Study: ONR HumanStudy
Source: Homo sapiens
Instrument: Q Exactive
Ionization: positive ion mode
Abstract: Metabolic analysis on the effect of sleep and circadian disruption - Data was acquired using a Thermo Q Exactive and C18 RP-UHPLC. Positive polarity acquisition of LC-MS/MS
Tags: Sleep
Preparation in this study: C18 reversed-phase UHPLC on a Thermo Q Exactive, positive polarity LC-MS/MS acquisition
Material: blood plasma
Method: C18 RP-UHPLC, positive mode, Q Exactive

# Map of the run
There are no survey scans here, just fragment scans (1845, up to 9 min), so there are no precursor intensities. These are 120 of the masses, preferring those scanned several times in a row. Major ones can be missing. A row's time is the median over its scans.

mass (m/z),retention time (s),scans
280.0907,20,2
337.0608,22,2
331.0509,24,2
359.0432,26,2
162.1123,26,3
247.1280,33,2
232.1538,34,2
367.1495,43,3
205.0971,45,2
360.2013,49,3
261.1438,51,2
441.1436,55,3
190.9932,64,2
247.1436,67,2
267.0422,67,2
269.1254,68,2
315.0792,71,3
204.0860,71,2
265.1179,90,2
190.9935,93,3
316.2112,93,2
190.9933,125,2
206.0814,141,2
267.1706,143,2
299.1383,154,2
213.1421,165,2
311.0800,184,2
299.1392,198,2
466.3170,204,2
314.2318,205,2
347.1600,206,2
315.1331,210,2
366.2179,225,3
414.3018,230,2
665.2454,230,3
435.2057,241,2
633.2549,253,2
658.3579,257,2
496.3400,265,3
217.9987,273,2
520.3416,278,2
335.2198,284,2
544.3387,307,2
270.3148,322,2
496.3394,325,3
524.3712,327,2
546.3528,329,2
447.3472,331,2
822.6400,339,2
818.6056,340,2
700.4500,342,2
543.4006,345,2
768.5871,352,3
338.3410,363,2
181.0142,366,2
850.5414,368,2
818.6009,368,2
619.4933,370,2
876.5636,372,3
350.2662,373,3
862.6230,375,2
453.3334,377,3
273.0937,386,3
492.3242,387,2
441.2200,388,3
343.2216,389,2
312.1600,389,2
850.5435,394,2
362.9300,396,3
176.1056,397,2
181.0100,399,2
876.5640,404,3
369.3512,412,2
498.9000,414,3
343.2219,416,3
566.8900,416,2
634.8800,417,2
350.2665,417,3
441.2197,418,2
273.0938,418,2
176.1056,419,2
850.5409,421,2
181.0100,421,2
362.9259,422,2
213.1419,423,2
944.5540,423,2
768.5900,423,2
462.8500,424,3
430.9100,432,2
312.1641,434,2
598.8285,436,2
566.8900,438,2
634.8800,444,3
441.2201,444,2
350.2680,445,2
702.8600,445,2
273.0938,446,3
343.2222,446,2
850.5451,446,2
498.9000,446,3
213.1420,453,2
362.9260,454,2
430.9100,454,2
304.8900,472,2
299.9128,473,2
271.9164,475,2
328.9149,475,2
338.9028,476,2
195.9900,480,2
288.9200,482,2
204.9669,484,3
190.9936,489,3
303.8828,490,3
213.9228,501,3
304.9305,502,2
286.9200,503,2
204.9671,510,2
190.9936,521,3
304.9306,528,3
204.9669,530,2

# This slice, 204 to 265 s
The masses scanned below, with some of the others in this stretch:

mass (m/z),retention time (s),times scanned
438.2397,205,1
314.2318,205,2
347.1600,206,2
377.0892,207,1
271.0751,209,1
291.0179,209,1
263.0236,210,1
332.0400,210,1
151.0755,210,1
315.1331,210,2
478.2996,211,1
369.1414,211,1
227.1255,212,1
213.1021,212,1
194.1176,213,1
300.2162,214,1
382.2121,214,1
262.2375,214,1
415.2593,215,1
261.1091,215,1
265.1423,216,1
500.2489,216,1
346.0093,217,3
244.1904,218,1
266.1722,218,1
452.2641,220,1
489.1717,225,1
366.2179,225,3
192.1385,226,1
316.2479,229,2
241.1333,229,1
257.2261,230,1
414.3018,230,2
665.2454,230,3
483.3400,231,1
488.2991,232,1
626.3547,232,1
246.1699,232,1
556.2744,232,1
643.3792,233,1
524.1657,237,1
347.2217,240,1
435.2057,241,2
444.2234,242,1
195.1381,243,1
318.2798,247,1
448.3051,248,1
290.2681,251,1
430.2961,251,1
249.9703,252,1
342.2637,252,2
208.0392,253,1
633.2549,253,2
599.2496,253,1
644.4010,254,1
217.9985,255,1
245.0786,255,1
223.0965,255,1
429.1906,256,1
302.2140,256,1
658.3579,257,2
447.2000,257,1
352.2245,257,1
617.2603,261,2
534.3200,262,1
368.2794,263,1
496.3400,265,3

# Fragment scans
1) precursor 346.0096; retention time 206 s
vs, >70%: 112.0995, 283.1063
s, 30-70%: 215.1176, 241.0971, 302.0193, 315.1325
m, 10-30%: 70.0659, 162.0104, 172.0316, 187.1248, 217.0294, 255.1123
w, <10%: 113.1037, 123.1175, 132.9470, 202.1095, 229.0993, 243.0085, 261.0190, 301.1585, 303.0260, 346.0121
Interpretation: Mass differences fit CO2 to 302.0193. Small ions: 123.1175 C9H15+, 70.0659 C4H8N+. No confident formula. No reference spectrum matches.

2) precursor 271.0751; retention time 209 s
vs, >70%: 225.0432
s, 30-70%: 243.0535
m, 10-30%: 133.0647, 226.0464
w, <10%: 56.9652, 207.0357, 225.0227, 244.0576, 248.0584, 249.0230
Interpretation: Likely siloxane background ion. Confidence 0.95.

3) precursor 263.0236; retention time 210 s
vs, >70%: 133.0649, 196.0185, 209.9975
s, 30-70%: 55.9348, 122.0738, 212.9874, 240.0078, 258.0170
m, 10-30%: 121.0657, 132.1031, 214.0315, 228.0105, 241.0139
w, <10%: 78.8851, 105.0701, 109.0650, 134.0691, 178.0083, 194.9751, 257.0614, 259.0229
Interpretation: Small ions: 121.0657 C8H9O+, 109.0650 C7H9O+, 105.0701 C8H9+. No confident formula. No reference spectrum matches.

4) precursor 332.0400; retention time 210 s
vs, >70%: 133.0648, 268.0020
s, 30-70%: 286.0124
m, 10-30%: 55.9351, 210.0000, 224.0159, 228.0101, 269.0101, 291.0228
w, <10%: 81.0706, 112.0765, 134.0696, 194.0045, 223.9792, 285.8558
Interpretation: Small ions: 112.0765 C6H10NO+. Tentative formulas, best first: C16H14NO3S2+, score 0.18. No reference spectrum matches.

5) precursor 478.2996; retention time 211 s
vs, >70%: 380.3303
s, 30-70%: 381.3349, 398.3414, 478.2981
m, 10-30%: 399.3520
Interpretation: Best ion formula, uncertain: C27H44NO4S+. Confidence 0.63. Class: Steroids and steroid derivatives.
Fragment ions: m/z 380.3303 C27H42N+ (loss of H2O4S); m/z 398.3414 C27H44NO+ (loss of SO3); m/z 478.2981 precursor

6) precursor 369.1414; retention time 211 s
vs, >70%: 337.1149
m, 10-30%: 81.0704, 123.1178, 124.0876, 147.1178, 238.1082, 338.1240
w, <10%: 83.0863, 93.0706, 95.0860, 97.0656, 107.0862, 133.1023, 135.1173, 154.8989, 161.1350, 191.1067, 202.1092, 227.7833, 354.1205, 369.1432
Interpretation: Ion C18H22N2NaO5+, likely [M+Na]+ of C18H22N2O5; structure open. Another ion of the same compound would help confirm this. Confidence 0.75.
Fragment ions: m/z 81.0704 C6H9+; m/z 83.0863 C6H11+; m/z 93.0706 C7H9+; m/z 95.0860 C7H11+; m/z 97.0656 C6H9O+; m/z 107.0862 C8H11+; m/z 135.1173 C10H15+; m/z 191.1067 C12H15O2+; m/z 238.1082 C12H16NO4+; m/z 337.1149 C17H18N2NaO4+ (loss of CH4O); m/z 338.1240 C17H19N2NaO4+•; m/z 369.1432 precursor

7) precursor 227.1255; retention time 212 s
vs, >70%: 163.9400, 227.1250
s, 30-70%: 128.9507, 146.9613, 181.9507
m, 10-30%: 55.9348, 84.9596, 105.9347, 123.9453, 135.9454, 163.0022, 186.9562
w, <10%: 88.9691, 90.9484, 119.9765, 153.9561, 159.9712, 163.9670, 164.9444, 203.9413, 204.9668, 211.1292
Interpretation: Likely inorganic or metal-containing ion. Confidence 0.80.

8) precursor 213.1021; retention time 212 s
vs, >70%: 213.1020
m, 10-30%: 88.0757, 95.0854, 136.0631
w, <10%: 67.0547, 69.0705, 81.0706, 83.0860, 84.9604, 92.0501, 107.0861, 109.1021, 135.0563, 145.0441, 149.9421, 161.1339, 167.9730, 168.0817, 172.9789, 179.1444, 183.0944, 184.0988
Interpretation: Tentatively N-(4-anilinophenyl)formamide, O=CNc1ccc(Nc2ccccc2)cc1 (C13H12N2O, [M+H]+).

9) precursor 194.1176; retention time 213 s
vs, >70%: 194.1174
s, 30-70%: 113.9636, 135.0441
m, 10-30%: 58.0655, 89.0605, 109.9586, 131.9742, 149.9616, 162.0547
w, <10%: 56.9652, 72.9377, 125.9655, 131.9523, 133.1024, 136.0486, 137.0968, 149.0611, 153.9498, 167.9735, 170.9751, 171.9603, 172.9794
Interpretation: Best ion formula, uncertain: C11H16NO2+.

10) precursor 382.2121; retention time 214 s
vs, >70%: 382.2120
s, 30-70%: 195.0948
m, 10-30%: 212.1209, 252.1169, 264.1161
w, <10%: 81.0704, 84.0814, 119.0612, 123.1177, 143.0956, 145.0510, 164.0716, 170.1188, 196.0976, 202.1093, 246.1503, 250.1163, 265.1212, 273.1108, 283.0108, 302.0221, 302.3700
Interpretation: Small ions: 123.1177 C9H15+, 84.0814 C5H10N+, 81.0704 C6H9+. No confident formula. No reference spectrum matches.

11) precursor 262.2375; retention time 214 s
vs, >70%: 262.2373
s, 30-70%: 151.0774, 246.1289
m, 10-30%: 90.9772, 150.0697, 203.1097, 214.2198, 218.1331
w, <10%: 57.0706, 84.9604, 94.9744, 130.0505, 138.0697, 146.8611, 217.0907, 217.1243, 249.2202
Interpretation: Best ion formula, uncertain: C14H32NO3+. This scan alone may not settle the call. Some main peaks are unassigned, so the spectrum may be mixed.

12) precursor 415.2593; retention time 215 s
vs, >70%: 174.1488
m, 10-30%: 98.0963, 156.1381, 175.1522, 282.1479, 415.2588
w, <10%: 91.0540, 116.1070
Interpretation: Small ions: 98.0963 C6H12N+. Tentative formulas, best first: C24H35N2O4+, score 0.42. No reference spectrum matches.

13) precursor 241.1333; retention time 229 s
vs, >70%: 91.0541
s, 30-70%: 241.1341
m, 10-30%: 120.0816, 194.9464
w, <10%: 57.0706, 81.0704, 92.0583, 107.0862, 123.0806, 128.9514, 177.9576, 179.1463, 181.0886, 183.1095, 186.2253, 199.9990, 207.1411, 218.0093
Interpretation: Tentative formulas, best first: C15H17N2O+, score 0.92. Top candidate: [M+H]+ of C15H16N2O. Under C15H17N2O+: fragments: 123.0806 C8H11O+, 120.0816 C8H10N+, 107.0862 C8H11+, 91.0541 C7H7+, 81.0704 C6H9+, 57.0706 C4H9+. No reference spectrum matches.

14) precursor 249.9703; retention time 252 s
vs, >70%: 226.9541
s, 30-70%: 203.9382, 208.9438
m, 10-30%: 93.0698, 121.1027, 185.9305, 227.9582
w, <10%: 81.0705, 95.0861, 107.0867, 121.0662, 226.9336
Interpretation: No confident formula. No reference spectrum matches.

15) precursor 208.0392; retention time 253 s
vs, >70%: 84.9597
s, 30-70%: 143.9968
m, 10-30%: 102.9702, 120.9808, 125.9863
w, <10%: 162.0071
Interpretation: Likely calcium adduct ion: CaC7H10N3O2+. Confidence 0.80.

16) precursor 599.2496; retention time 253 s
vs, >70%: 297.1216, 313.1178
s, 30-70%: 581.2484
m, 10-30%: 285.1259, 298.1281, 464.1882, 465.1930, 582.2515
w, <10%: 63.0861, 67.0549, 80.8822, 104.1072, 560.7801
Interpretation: Best ion formula, uncertain: C33H35N4O7+. Confidence 0.86. Class: Tetrapyrroles and derivatives.
Fragment ions: m/z 67.0549 C5H7+; m/z 104.1072 C5H14NO+; m/z 297.1216 C17H17N2O3+; m/z 298.1281 C14H20NO6+; m/z 313.1178 C17H17N2O4+; m/z 464.1882 C30H26NO4+

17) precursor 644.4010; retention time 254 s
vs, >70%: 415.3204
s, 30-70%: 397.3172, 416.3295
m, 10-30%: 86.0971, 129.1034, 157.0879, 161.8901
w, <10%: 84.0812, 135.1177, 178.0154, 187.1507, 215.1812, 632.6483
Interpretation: Small ions: 135.1177 C10H15+, 86.0971 C5H12N+, 84.0812 C5H10N+. No confident formula. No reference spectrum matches.

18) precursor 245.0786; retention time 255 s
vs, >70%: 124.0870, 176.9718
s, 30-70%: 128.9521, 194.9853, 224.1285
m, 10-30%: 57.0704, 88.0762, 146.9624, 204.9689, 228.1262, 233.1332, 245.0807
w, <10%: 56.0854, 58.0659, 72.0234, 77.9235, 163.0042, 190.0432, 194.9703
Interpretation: Composition C12H14NaO4+; not identified further. Another ion of the same compound would help confirm this. Some main peaks are unassigned, so the spectrum may be mixed.

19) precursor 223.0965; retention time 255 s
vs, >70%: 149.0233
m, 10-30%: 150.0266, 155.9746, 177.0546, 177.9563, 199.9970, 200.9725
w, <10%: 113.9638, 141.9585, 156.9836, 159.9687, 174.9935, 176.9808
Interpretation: Best structure, with high confidence: Diethyl phthalate, CCOC(=O)c1ccccc1C(=O)OCC (C12H14O4, [M+H]+). Confidence 0.93. Class: Benzene and substituted derivatives.
Fragment ions: m/z 149.0233 C8H5O3+ (loss of C4H10O); m/z 177.0546 C10H9O3+ (loss of C2H6O)
Ranked candidates for C12H14O4 [M+H]+: Diethyl phthalate, CCOC(=O)c1ccccc1C(=O)OCC 0.93; other 0.07

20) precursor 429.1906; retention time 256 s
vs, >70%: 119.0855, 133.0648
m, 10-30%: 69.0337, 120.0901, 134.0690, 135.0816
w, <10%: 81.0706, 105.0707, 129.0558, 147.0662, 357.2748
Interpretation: Best ion formula, uncertain: C24H29O7+. Confidence 0.88.
Fragment ions: m/z 69.0337 C4H5O+; m/z 81.0706 C6H9+; m/z 105.0707 C8H9+; m/z 119.0855 C9H11+; m/z 133.0648 C9H9O+

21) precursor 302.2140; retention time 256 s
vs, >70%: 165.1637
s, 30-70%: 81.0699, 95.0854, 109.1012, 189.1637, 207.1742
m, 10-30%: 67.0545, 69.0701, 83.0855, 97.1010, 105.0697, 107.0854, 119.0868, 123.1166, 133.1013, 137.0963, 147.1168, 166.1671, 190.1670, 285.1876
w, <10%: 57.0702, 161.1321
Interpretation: Best ion formula, uncertain: C16H32NO2S+. This scan alone may not settle the call. Confidence 0.77.
Fragment ions: m/z 57.0702 C4H9+; m/z 67.0545 C5H7+; m/z 69.0701 C5H9+; m/z 81.0699 C6H9+; m/z 83.0855 C6H11+; m/z 95.0854 C7H11+; m/z 97.1010 C7H13+; m/z 105.0697 C8H9+; m/z 107.0854 C8H11+; m/z 109.1012 C8H13+; m/z 123.1166 C9H15+; m/z 133.1013 C10H13+; m/z 137.0963 C9H13O+; m/z 147.1168 C11H15+; m/z 161.1321 C12H17+; m/z 165.1637 C12H21+; m/z 189.1637 C14H21+; m/z 207.1742 C14H23O+; m/z 285.1876 C16H29O2S+ (loss of NH3)

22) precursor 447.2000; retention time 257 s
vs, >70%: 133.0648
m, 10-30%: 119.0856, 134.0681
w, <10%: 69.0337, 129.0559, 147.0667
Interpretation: Ion C24H31O8+, likely [M+H]+ of C24H30O8; structure open. Confidence 0.89. Class: Benzene and substituted derivatives.
Fragment ions: m/z 69.0337 C4H5O+; m/z 119.0856 C9H11+; m/z 133.0648 C9H9O+

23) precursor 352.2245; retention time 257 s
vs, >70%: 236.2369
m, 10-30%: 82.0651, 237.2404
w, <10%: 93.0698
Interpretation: Composition C16H35NO5P+; not identified further.

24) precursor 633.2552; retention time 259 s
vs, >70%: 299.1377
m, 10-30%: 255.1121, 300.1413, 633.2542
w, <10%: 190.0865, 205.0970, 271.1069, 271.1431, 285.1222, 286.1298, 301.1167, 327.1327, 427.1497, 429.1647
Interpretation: Best ion formula, uncertain: C33H37N4O9+. Confidence 0.66.
Fragment ions: m/z 190.0865 C11H12NO2+; m/z 205.0970 C11H13N2O2+; m/z 255.1121 C15H15N2O2+; m/z 271.1069 C15H15N2O3+; m/z 271.1431 C16H19N2O2+; m/z 285.1222 C16H17N2O3+; m/z 286.1298 C13H20NO6+; m/z 299.1377 C17H19N2O3+; m/z 301.1167 C16H17N2O4+; m/z 327.1327 C18H19N2O4+; m/z 427.1497 C22H23N2O7+; m/z 429.1647 C22H25N2O7+; m/z 633.2542 precursor

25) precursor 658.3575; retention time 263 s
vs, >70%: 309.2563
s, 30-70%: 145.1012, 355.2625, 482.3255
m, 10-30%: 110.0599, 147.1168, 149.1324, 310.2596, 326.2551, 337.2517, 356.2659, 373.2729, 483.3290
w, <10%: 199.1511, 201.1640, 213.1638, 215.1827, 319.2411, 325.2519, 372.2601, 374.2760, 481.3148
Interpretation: Ion C36H52NO10+, likely [M+H]+ of C36H51NO10; structure open. Confidence 0.78.
Fragment ions: m/z 110.0599 C6H8NO+; m/z 145.1012 C11H13+; m/z 147.1168 C11H15+; m/z 149.1324 C11H17+; m/z 201.1640 C15H21+; m/z 213.1638 C16H21+; m/z 309.2563 C23H33+; m/z 319.2411 C24H31+; m/z 325.2519 C23H33O+; m/z 337.2517 C24H33O+; m/z 355.2625 C24H35O2+; m/z 373.2729 C24H37O3+; m/z 481.3148 C27H45O7+; m/z 482.3255 C30H44NO4+
Ranked candidates for C36H51NO10 [M+H]+: CC(CCC(=O)Nc1ccc(OC2OC(C(=O)O)C(O)C(O)C2O)cc1)C1CCC2C3CCC4CC(O)CCC4(C)C3CC(=O)C12C (in silico) 0.17; other 0.83

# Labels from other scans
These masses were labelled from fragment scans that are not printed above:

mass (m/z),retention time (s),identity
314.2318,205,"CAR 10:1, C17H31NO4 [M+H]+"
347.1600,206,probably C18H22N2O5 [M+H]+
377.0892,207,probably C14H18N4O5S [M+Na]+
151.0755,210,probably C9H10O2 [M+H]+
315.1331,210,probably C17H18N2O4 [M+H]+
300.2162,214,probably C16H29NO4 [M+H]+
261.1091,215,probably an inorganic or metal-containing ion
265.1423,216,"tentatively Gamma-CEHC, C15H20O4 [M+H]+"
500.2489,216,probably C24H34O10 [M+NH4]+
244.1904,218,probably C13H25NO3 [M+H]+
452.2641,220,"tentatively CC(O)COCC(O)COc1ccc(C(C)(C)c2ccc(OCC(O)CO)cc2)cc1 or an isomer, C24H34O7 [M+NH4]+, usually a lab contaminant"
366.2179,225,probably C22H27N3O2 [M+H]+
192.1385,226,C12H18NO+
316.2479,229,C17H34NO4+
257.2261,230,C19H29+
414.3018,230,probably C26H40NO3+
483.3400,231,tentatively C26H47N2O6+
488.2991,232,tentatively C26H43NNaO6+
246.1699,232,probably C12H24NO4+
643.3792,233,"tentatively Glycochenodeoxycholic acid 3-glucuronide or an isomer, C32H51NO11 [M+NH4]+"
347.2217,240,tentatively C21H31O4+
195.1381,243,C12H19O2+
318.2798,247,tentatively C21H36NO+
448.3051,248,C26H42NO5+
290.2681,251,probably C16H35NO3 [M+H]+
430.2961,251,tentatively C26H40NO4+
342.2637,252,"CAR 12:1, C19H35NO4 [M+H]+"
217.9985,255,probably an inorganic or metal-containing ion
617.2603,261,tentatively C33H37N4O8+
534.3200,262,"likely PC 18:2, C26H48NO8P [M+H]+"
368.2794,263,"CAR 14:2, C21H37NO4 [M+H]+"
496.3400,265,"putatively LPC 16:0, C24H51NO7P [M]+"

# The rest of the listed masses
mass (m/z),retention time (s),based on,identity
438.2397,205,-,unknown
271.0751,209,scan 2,probably a siloxane background ion
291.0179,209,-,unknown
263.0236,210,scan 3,unknown
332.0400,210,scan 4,unknown
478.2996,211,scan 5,tentatively C27H44NO4S+
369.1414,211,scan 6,probably C18H22N2O5 [M+Na]+
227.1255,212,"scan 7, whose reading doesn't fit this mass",unknown
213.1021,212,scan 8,"tentatively N-(4-anilinophenyl)formamide, C13H12N2O [M+H]+, usually a lab contaminant"
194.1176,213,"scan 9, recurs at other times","tentatively C11H16NO2+ (perhaps background, or a peak's tail)"
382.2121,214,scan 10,unknown
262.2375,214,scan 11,tentatively C14H32NO3+ (the spectrum may be mixed)
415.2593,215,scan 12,unknown
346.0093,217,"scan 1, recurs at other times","unknown (perhaps background, or a peak's tail)"
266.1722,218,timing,probably [M+Na]+ of the molecule that gives 244.1904 (C13H25NO3)
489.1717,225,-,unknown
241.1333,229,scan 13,unknown
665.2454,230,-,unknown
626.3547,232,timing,probably [M+H]+ of the molecule that gives 643.3792 (tentatively Glycochenodeoxycholic acid 3-glucuronide or an isomer)
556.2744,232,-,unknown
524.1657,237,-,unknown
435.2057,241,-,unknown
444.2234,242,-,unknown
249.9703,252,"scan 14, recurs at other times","unknown (perhaps background, or a peak's tail)"
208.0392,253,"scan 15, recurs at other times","probably a calcium adduct ion (perhaps background, or a peak's tail)"
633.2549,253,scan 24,tentatively C33H37N4O9+
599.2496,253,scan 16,tentatively C33H35N4O7+
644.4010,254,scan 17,unknown
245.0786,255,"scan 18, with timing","probably [M+Na]+ of the molecule that gives 223.0965 (Diethyl phthalate), usually a lab contaminant"
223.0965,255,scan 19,"Diethyl phthalate, C12H14O4 [M+H]+, usually a lab contaminant"
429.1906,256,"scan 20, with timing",probably [M+H-H2O]+ of the molecule that gives 447.2000 (C24H30O8)
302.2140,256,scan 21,tentatively C16H32NO2S+
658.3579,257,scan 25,probably C36H51NO10 [M+H]+
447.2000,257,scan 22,probably C24H30O8 [M+H]+
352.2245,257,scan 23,probably C16H35NO5P+

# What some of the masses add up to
- At 218 s, 2 masses probably come from one molecule, C13H25NO3: 244.1904 [M+H]+ and 266.1722 [M+Na]+.
- At 233 s, 2 masses probably come from one molecule, tentatively Glycochenodeoxycholic acid 3-glucuronide or an isomer (C32H51NO11): 643.3792 [M+NH4]+ and 626.3547 [M+H]+.
- At 255 s, 2 masses probably come from one molecule, Diethyl phthalate (C12H14O4), usually a lab contaminant: 223.0965 [M+H]+ and 245.0786 [M+Na]+.
- At 257 s, 2 masses probably come from one molecule, C24H30O8: 447.2000 [M+H]+ and 429.1906 [M+H-H2O]+.